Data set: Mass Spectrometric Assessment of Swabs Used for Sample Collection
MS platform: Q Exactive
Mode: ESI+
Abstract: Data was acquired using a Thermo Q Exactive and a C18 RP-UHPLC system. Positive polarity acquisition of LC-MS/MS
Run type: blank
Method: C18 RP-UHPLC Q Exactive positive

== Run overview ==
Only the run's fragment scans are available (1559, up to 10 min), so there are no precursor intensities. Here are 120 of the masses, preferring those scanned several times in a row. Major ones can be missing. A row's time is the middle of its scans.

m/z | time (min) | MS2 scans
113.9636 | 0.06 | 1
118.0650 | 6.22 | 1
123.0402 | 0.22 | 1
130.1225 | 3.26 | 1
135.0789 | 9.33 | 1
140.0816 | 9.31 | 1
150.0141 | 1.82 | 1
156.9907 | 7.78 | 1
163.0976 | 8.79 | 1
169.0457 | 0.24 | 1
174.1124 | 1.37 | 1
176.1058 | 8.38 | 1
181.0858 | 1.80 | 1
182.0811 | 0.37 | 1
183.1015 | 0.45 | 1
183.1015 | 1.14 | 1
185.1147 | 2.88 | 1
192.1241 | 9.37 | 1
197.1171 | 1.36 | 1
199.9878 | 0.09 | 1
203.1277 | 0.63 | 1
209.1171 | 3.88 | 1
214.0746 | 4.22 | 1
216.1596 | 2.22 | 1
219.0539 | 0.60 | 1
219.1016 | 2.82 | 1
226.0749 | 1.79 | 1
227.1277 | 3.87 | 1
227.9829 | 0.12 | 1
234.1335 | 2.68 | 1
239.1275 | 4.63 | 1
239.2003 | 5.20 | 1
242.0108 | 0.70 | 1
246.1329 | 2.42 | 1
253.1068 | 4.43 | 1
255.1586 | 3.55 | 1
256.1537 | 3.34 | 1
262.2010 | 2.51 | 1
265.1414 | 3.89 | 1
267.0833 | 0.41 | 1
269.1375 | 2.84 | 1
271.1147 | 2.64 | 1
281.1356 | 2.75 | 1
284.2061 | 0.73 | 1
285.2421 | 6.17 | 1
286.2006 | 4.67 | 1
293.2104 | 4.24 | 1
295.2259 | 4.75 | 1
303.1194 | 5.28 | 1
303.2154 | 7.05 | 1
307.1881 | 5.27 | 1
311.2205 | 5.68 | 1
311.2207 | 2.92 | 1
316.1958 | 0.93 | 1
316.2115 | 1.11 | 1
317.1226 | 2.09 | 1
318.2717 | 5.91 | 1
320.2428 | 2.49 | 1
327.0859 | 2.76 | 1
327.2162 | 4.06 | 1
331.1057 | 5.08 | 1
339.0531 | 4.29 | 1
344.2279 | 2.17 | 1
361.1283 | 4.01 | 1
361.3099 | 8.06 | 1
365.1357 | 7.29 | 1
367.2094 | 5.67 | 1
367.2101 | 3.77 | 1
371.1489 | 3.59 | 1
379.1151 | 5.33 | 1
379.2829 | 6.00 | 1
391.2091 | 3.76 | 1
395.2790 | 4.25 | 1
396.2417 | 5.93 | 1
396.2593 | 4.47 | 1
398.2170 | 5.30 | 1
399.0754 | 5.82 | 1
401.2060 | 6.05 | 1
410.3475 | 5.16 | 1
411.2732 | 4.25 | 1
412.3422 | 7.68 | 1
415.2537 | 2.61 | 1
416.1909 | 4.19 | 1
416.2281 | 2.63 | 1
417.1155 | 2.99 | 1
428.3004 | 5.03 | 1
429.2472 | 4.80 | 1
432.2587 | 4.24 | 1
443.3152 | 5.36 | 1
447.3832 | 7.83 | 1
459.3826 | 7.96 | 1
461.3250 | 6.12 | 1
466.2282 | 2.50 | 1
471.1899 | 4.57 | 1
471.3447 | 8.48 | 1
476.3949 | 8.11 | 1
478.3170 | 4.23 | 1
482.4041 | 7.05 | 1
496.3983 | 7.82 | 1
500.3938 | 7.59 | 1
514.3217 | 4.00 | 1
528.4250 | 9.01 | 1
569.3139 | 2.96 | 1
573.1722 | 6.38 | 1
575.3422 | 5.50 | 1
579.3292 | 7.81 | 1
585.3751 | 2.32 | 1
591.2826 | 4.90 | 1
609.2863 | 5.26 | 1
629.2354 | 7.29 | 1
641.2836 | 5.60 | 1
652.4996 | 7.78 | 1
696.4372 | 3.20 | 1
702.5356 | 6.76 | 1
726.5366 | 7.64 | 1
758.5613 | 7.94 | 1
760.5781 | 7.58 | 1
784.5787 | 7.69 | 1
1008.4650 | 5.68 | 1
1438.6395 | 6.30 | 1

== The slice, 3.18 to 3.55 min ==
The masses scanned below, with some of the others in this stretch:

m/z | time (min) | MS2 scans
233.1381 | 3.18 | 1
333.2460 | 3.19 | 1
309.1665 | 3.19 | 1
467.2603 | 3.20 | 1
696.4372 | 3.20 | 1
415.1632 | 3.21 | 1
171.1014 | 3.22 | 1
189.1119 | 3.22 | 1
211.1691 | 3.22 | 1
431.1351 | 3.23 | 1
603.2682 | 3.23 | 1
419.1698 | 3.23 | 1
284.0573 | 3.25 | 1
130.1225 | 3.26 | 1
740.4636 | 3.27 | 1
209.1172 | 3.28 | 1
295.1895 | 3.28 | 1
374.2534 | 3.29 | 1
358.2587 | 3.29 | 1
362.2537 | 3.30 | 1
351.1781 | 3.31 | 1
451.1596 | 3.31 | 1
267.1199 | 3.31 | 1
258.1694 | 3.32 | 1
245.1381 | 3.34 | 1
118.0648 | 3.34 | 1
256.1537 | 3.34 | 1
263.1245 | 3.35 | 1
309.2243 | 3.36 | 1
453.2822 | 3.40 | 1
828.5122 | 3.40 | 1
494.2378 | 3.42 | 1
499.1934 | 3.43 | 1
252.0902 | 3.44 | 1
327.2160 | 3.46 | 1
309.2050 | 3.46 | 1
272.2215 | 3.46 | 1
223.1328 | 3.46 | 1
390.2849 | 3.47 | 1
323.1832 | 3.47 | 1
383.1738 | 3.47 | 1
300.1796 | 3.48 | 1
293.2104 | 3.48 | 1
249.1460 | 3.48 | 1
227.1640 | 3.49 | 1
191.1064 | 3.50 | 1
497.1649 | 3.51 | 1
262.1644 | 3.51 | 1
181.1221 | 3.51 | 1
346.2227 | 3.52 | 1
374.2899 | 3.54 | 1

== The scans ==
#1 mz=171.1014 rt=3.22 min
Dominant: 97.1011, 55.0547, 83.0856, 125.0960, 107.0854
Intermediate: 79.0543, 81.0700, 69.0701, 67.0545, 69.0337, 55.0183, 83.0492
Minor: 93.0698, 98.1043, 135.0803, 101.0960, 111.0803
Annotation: Ion formula C9H15O3+; adduct and structure open. Likely class: Lactones.
Annotated peaks: 55.0183: C3H3O+; 55.0547: C4H7+; 67.0545: C5H7+; 69.0337: C4H5O+; 69.0701: C5H9+; 79.0543: C6H7+; 81.0700: C6H9+; 83.0492: C5H7O+; 83.0856: C6H11+; 93.0698: C7H9+; 97.1011: C7H13+; 107.0854: C8H11+; 125.0960: C8H13O+

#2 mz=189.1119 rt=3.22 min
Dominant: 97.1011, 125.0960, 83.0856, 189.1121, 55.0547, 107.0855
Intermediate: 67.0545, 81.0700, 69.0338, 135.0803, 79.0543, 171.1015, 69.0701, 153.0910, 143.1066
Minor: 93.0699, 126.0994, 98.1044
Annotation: [M+H]+, C9H16O4, O=C(O)CCCCCCCC(=O)O, Azelaic acid [level 2] In shorthand, FA 9:1;O2. Compound class: Lipids and lipid-like molecules / Fatty Acyls.
Annotated peaks: 55.0547: C4H7+; 67.0545: C5H7+; 69.0338: C4H5O+; 69.0701: C5H9+; 79.0543: C6H7+; 81.0700: C6H9+; 83.0856: C6H11+; 93.0699: C7H9+; 97.1011: C7H13+; 107.0855: C8H11+; 125.0960: C8H13O+; 135.0803: C9H11O+; 143.1066: C8H15O2+; 153.0910: C9H13O2+; 171.1015: C9H15O3+; 189.1121: precursor

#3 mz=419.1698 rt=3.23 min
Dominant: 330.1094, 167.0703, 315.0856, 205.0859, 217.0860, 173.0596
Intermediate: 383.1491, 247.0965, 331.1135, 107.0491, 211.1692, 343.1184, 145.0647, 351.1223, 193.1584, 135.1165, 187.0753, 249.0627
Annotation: Likely syringaresinol, COc1cc(C2OCC3C(c4cc(OC)c(O)c(OC)c4)OCC23)cc(OC)c1O or a close isomer (C22H26O8, [M+H]+).
Structure candidates for C22H26O8 [M+H]+, most likely first: syringaresinol, COc1cc(C2OCC3C(c4cc(OC)c(O)c(OC)c4)OCC23)cc(OC)c1O 33%; none of these 67%
Annotated peaks: 107.0491: C7H7O+; 135.1165: C10H15+; 145.0647: C10H9O+; 167.0703: C9H11O3+; 173.0596: C11H9O2+; 187.0753: C12H11O2+; 193.1584: C13H21O+; 205.0859: C12H13O3+; 217.0860: C13H13O3+; 247.0965: C14H15O4+; 315.0856: C17H15O6+; 330.1094: C18H18O6+•; 343.1184: C19H19O6+; 351.1223: C21H19O5+; 383.1491: C22H23O6+

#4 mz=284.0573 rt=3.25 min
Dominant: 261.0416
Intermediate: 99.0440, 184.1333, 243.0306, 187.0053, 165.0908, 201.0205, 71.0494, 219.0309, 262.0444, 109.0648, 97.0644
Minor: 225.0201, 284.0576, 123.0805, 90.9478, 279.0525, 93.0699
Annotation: By mass alone: 109.0648 C7H9O+, 99.0440 C5H7O2+, 71.0494 C4H7O+. No formula scored well. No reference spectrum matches.

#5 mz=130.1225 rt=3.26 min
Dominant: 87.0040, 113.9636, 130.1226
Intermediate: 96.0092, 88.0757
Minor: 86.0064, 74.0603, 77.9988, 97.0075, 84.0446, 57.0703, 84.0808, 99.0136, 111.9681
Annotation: C7H16NO+; most likely C7H15NO as [M+H]+. No structure assigned. Some main peaks are unassigned, so the spectrum may be mixed.

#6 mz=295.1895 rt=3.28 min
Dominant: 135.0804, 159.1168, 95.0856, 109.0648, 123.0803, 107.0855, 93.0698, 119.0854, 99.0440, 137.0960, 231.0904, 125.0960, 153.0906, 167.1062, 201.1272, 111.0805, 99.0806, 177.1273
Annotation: Ion formula C17H27O4+; adduct and structure open.
Annotated peaks: 93.0698: C7H9+; 95.0856: C7H11+; 99.0440: C5H7O2+; 99.0806: C6H11O+; 107.0855: C8H11+; 109.0648: C7H9O+; 111.0805: C7H11O+; 119.0854: C9H11+; 123.0803: C8H11O+; 125.0960: C8H13O+; 135.0804: C9H11O+; 137.0960: C9H13O+; 153.0906: C9H13O2+; 159.1168: C12H15+; 167.1062: C10H15O2+; 177.1273: C12H17O+; 201.1272: C14H17O+

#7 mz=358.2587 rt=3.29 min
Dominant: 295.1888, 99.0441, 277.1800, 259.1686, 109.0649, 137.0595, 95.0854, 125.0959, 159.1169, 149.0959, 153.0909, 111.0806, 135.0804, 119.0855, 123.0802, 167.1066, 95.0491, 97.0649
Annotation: C19H36NO5+; most likely C19H32O5 as [M+NH4]+. No structure assigned.
Annotated peaks: 95.0491: C6H7O+; 95.0854: C7H11+; 97.0649: C6H9O+; 99.0441: C5H7O2+; 109.0649: C7H9O+; 111.0806: C7H11O+; 119.0855: C9H11+; 123.0802: C8H11O+; 125.0959: C8H13O+; 135.0804: C9H11O+; 137.0595: C8H9O2+; 149.0959: C10H13O+; 153.0909: C9H13O2+; 159.1169: C12H15+; 167.1066: C10H15O2+; 259.1686: C17H23O2+; 277.1800: C17H25O3+; 295.1888: C17H27O4+

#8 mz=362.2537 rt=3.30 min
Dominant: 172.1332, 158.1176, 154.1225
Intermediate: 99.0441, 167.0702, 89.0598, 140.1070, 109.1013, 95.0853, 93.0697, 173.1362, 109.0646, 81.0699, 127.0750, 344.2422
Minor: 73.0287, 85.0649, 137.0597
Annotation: Ion formula probably C18H36NO6+.
Annotated peaks: 73.0287: C3H5O2+; 81.0699: C6H9+; 85.0649: C5H9O+; 89.0598: C4H9O2+; 93.0697: C7H9+; 95.0853: C7H11+; 99.0441: C5H7O2+; 109.0646: C7H9O+; 109.1013: C8H13+; 127.0750: C7H11O2+; 137.0597: C8H9O2+; 140.1070: C8H14NO+; 154.1225: C9H16NO+; 158.1176: C8H16NO2+; 167.0702: C9H11O3+; 172.1332: C9H18NO2+; 344.2422: C18H34NO5+

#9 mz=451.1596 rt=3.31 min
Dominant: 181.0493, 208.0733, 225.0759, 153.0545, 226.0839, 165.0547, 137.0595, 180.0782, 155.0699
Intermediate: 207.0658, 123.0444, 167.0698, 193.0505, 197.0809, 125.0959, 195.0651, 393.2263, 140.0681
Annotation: Ion formula C22H27O10+; adduct and structure open. Likely class: Organooxygen compounds.
Annotated peaks: 123.0444: C7H7O2+; 125.0959: C8H13O+; 137.0595: C8H9O2+; 153.0545: C8H9O3+; 155.0699: C8H11O3+; 165.0547: C9H9O3+; 167.0698: C9H11O3+; 180.0782: C10H12O3+•; 181.0493: C9H9O4+; 193.0505: C10H9O4+; 195.0651: C10H11O4+; 197.0809: C10H13O4+; 207.0658: C11H11O4+; 208.0733: C11H12O4+•; 225.0759: C11H13O5+; 226.0839: C11H14O5+•

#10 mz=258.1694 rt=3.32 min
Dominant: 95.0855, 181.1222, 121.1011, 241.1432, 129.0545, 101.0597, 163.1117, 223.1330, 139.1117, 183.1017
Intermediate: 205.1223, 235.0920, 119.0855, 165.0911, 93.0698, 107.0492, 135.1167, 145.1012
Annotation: Ion formula C13H24NO4+; adduct and structure open.
Annotated peaks: 93.0698: C7H9+; 95.0855: C7H11+; 101.0597: C5H9O2+; 107.0492: C7H7O+; 119.0855: C9H11+; 121.1011: C9H13+; 129.0545: C6H9O3+; 135.1167: C10H15+; 139.1117: C9H15O+; 145.1012: C11H13+; 163.1117: C11H15O+; 165.0911: C10H13O2+; 181.1222: C11H17O2+; 183.1017: C10H15O3+; 205.1223: C13H17O2+; 223.1330: C13H19O3+; 241.1432: C13H21O4+

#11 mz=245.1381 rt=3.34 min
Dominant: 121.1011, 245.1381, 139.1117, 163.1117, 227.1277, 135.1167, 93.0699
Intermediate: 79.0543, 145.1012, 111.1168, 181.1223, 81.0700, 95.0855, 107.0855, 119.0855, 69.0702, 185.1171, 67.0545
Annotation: Ion formula C12H21O5+; adduct and structure open.
Annotated peaks: 67.0545: C5H7+; 69.0702: C5H9+; 79.0543: C6H7+; 81.0700: C6H9+; 93.0699: C7H9+; 95.0855: C7H11+; 107.0855: C8H11+; 111.1168: C8H15+; 119.0855: C9H11+; 121.1011: C9H13+; 135.1167: C10H15+; 139.1117: C9H15O+; 145.1012: C11H13+; 163.1117: C11H15O+; 181.1223: C11H17O2+; 185.1171: C10H17O3+; 227.1277: C12H19O4+; 245.1381: precursor

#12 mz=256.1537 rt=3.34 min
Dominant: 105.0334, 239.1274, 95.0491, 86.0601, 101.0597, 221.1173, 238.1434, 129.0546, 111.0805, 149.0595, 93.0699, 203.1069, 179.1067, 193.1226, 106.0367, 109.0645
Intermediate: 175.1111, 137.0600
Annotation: Ion formula probably C13H22NO4+.
Annotated peaks: 93.0699: C7H9+; 95.0491: C6H7O+; 101.0597: C5H9O2+; 105.0334: C7H5O+; 109.0645: C7H9O+; 111.0805: C7H11O+; 129.0546: C6H9O3+; 137.0600: C8H9O2+; 175.1111: C12H15O+; 179.1067: C11H15O2+; 193.1226: C12H17O2+; 203.1069: C13H15O2+; 221.1173: C13H17O3+; 238.1434: C13H20NO3+; 239.1274: C13H19O4+

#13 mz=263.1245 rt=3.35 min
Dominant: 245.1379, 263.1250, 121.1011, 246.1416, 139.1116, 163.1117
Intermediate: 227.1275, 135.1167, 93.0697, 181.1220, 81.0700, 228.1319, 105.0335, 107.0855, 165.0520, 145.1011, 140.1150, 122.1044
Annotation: Ion formula probably C13H20NaO4+. Another ion of the same compound would help confirm this.

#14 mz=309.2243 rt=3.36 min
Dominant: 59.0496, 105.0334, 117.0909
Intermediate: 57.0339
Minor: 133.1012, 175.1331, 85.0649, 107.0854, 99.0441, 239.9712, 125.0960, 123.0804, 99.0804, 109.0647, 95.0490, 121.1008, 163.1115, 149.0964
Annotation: By mass alone: 59.0496 C3H7O+, 57.0339 C3H5O+. No formula scored well. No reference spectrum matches.

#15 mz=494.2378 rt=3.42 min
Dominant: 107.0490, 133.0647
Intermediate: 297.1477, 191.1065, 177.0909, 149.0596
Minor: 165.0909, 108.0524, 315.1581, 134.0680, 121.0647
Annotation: [M+NH4]+, C25H32O9, O=C(CCc1ccc(O)cc1)CC(CCc1ccc(O)cc1)OC1OC(CO)C(O)C(O)C1O, 1,7-bis(4-hydroxyphenyl)-5-[(2R,3R,4S,5S,6R)-3,4,5-trihydroxy-6-(hydroxymethyl)oxan-2-yl]oxyheptan-3-one [level 2] No standard was run, so an isomer is possible. Class: Phenylpropanoids and polyketides > Diarylheptanoids.
Annotated peaks: 107.0490: C7H7O+; 121.0647: C8H9O+; 133.0647: C9H9O+; 149.0596: C9H9O2+; 165.0909: C10H13O2+; 177.0909: C11H13O2+; 191.1065: C12H15O2+; 297.1477: C19H21O3+; 315.1581: C19H23O4+

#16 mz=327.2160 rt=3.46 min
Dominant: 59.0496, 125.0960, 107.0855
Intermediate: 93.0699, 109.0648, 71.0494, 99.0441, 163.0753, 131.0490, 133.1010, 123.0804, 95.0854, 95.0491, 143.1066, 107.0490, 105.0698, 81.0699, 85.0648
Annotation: C18H31O5+; most likely C18H30O5 as [M+H]+. No structure assigned.
Annotated peaks: 59.0496: C3H7O+; 71.0494: C4H7O+; 81.0699: C6H9+; 85.0648: C5H9O+; 93.0699: C7H9+; 95.0491: C6H7O+; 95.0854: C7H11+; 99.0441: C5H7O2+; 105.0698: C8H9+; 107.0490: C7H7O+; 107.0855: C8H11+; 109.0648: C7H9O+; 123.0804: C8H11O+; 125.0960: C8H13O+; 131.0490: C9H7O+; 133.1010: C10H13+; 143.1066: C8H15O2+; 163.0753: C10H11O2+

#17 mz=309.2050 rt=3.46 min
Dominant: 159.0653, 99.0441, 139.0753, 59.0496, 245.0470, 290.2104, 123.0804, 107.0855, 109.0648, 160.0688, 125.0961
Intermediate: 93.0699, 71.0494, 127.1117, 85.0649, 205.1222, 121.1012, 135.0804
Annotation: Ion formula C18H29O4+; adduct and structure open.
Annotated peaks: 59.0496: C3H7O+; 71.0494: C4H7O+; 85.0649: C5H9O+; 93.0699: C7H9+; 99.0441: C5H7O2+; 107.0855: C8H11+; 109.0648: C7H9O+; 121.1012: C9H13+; 123.0804: C8H11O+; 125.0961: C8H13O+; 127.1117: C8H15O+; 135.0804: C9H11O+; 139.0753: C8H11O2+; 159.0653: C7H11O4+; 205.1222: C13H17O2+

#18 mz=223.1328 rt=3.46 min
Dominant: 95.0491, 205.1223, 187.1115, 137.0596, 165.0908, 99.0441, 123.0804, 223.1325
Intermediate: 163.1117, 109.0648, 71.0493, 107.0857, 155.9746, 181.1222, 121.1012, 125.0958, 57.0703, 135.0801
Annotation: Ion formula C13H19O3+; adduct and structure open.
Annotated peaks: 57.0703: C4H9+; 71.0493: C4H7O+; 95.0491: C6H7O+; 99.0441: C5H7O2+; 107.0857: C8H11+; 109.0648: C7H9O+; 121.1012: C9H13+; 123.0804: C8H11O+; 125.0958: C8H13O+; 135.0801: C9H11O+; 137.0596: C8H9O2+; 163.1117: C11H15O+; 165.0908: C10H13O2+; 181.1222: C11H17O2+; 187.1115: C13H15O+; 205.1223: C13H17O2+; 223.1325: precursor

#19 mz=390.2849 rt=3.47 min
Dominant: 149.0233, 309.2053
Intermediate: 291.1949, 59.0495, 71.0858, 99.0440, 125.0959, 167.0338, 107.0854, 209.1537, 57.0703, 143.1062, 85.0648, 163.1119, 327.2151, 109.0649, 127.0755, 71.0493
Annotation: By mass alone: 163.1119 C11H15O+, 127.0755 C7H11O2+, 109.0649 C7H9O+, 107.0854 C8H11+, 99.0440 C5H7O2+, 85.0648 C5H9O+, 71.0858 C5H11+, 71.0493 C4H7O+, 59.0495 C3H7O+, 57.0703 C4H9+. No formula scored well. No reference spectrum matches.

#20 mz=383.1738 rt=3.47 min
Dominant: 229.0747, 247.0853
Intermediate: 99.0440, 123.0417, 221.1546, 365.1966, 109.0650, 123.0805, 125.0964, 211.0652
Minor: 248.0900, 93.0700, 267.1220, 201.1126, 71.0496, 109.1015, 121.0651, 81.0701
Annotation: By mass alone: 125.0964 C8H13O+, 123.0805 C8H11O+, 109.0650 C7H9O+, 99.0440 C5H7O2+. No formula scored well. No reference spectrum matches.

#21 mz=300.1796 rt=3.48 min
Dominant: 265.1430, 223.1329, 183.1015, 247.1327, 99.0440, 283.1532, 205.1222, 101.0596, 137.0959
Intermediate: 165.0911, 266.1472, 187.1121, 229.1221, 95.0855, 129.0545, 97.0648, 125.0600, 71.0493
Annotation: C15H26NO5+; most likely C15H22O5 as [M+NH4]+. No structure assigned.
Annotated peaks: 71.0493: C4H7O+; 95.0855: C7H11+; 97.0648: C6H9O+; 99.0440: C5H7O2+; 101.0596: C5H9O2+; 125.0600: C7H9O2+; 129.0545: C6H9O3+; 137.0959: C9H13O+; 165.0911: C10H13O2+; 183.1015: C10H15O3+; 187.1121: C13H15O+; 205.1222: C13H17O2+; 223.1329: C13H19O3+; 229.1221: C15H17O2+; 247.1327: C15H19O3+; 265.1430: C15H21O4+; 283.1532: C15H23O5+

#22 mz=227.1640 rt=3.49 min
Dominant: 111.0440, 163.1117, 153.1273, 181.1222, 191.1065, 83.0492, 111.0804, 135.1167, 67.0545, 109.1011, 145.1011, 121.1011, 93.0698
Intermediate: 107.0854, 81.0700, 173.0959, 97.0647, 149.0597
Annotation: Ion formula C13H23O3+; adduct and structure open.
Annotated peaks: 67.0545: C5H7+; 81.0700: C6H9+; 83.0492: C5H7O+; 93.0698: C7H9+; 97.0647: C6H9O+; 107.0854: C8H11+; 109.1011: C8H13+; 111.0440: C6H7O2+; 111.0804: C7H11O+; 121.1011: C9H13+; 135.1167: C10H15+; 145.1011: C11H13+; 153.1273: C10H17O+; 163.1117: C11H15O+; 181.1222: C11H17O2+

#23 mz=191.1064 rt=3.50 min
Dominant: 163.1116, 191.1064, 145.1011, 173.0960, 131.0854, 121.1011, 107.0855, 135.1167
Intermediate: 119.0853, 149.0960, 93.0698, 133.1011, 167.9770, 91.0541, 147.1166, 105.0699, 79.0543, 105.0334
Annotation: Ion formula C12H15O2+; adduct and structure open.
Annotated peaks: 79.0543: C6H7+; 91.0541: C7H7+; 93.0698: C7H9+; 105.0334: C7H5O+; 105.0699: C8H9+; 107.0855: C8H11+; 119.0853: C9H11+; 121.1011: C9H13+; 131.0854: C10H11+; 133.1011: C10H13+; 135.1167: C10H15+; 145.1011: C11H13+; 147.1166: C11H15+; 149.0960: C10H13O+; 163.1116: C11H15O+; 173.0960: C12H13O+; 191.1064: precursor

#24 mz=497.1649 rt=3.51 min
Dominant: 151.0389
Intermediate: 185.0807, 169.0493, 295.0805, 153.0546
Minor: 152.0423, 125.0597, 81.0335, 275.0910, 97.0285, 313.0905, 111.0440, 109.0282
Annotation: Ion formula C23H29O12+; adduct and structure open. Likely class: Tannins.
Annotated peaks: 125.0597: C7H9O2+; 151.0389: C8H7O3+; 153.0546: C8H9O3+; 169.0493: C8H9O4+; 185.0807: C9H13O4+; 295.0805: C14H15O7+

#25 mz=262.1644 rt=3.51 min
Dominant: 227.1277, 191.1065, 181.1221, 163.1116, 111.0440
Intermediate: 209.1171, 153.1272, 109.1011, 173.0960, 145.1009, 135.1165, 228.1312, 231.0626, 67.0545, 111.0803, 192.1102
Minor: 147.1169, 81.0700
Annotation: C12H24NO5+; most likely C12H20O5 as [M+NH4]+. No structure assigned.
Annotated peaks: 67.0545: C5H7+; 81.0700: C6H9+; 109.1011: C8H13+; 111.0440: C6H7O2+; 111.0803: C7H11O+; 135.1165: C10H15+; 145.1009: C11H13+; 147.1169: C11H15+; 153.1272: C10H17O+; 163.1116: C11H15O+; 173.0960: C12H13O+; 181.1221: C11H17O2+; 191.1065: C12H15O2+; 209.1171: C12H17O3+; 227.1277: C12H19O4+

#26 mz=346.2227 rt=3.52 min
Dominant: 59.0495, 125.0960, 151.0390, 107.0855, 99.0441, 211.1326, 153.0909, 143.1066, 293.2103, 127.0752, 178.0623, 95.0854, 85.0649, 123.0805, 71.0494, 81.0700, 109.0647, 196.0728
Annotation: C17H32NO6+; most likely C17H28O6 as [M+NH4]+. No structure assigned.
Annotated peaks: 59.0495: C3H7O+; 71.0494: C4H7O+; 81.0700: C6H9+; 85.0649: C5H9O+; 95.0854: C7H11+; 99.0441: C5H7O2+; 107.0855: C8H11+; 109.0647: C7H9O+; 123.0805: C8H11O+; 125.0960: C8H13O+; 127.0752: C7H11O2+; 143.1066: C8H15O2+; 151.0390: C8H7O3+; 153.0909: C9H13O2+; 178.0623: C10H10O3+•; 211.1326: C12H19O3+

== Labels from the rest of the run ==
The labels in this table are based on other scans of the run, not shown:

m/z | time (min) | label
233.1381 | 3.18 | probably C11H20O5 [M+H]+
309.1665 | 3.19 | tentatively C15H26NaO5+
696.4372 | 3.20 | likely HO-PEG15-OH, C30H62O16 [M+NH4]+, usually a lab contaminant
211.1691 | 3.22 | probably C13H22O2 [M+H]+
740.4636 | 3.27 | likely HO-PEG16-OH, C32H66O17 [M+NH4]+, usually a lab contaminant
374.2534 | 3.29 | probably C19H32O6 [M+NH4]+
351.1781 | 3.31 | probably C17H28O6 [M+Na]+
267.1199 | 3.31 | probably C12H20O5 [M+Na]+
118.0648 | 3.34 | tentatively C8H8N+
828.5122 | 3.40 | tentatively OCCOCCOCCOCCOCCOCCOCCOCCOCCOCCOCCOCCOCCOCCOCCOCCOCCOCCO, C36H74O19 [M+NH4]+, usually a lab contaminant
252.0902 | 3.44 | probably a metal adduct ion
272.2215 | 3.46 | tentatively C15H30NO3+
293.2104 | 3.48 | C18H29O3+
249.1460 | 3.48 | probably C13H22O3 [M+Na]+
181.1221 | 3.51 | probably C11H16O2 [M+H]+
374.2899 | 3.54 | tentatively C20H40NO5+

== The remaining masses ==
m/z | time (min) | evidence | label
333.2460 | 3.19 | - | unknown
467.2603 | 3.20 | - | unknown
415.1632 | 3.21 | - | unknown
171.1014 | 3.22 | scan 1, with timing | probably [M+H-H2O]+ of the molecule that gives 189.1119 (putatively Azelaic acid)
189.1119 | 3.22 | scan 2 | putatively Azelaic acid, C9H16O4 [M+H]+
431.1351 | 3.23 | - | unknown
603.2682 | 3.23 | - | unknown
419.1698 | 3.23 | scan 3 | likely syringaresinol or an isomer, C22H26O8 [M+H]+
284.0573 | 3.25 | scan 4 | unknown
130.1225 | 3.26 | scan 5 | probably C7H15NO [M+H]+ (the spectrum may be mixed)
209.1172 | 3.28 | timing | probably [M+H-2H2O]+ of the molecule that gives 267.1199 (C12H20O5)
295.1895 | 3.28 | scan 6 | C17H27O4+
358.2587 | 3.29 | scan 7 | probably C19H32O5 [M+NH4]+
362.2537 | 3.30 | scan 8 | tentatively C18H36NO6+
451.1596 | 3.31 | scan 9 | C22H27O10+
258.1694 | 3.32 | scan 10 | C13H24NO4+
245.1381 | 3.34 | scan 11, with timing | probably [M+H]+ of the molecule that gives 267.1199 (C12H20O5)
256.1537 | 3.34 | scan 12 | tentatively C13H22NO4+
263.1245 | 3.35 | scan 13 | tentatively C13H20NaO4+
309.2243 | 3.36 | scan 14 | unknown
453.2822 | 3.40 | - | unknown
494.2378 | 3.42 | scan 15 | putatively 1,7-bis(4-hydroxyphenyl)-5-[(2R,3R,4S,5S,6R)-3,4,5-trihydroxy-6-(hydroxymethyl)oxan-2-yl]oxyheptan-3-one or an isomer, C25H32O9 [M+NH4]+
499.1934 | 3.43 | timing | probably [M+Na]+ of the molecule that gives 494.2378 (C25H32O9)
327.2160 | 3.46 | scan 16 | probably C18H30O5 [M+H]+
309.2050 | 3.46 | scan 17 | C18H29O4+
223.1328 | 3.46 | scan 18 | C13H19O3+
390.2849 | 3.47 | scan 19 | unknown
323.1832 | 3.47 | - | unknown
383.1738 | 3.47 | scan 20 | unknown
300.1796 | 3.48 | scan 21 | probably C15H22O5 [M+NH4]+
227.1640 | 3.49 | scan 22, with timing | probably [M+H]+ of the molecule that gives 249.1460 (C13H22O3)
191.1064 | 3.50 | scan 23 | C12H15O2+
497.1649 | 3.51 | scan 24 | C23H29O12+
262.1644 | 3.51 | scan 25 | probably C12H20O5 [M+NH4]+
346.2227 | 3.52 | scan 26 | probably C17H28O6 [M+NH4]+

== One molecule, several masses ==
- At 3.22 min, 2 masses probably come from one molecule, putatively Azelaic acid (C9H16O4): 189.1119 [M+H]+ and 171.1014 [M+H-H2O]+.
- At 3.31 min, 3 masses probably come from one molecule, C12H20O5: 267.1199 [M+Na]+, 245.1381 [M+H]+ and 209.1172 [M+H-2H2O]+.
- At 3.42 min, 2 masses probably come from one molecule, putatively 1,7-bis(4-hydroxyphenyl)-5-[(2R,3R,4S,5S,6R)-3,4,5-trihydroxy-6-(hydroxymethyl)oxan-2-yl]oxyheptan-3-one or an isomer (C25H32O9): 494.2378 [M+NH4]+ and 499.1934 [M+Na]+.
- At 3.48 min, 2 masses probably come from one molecule, C13H22O3: 249.1460 [M+Na]+ and 227.1640 [M+H]+.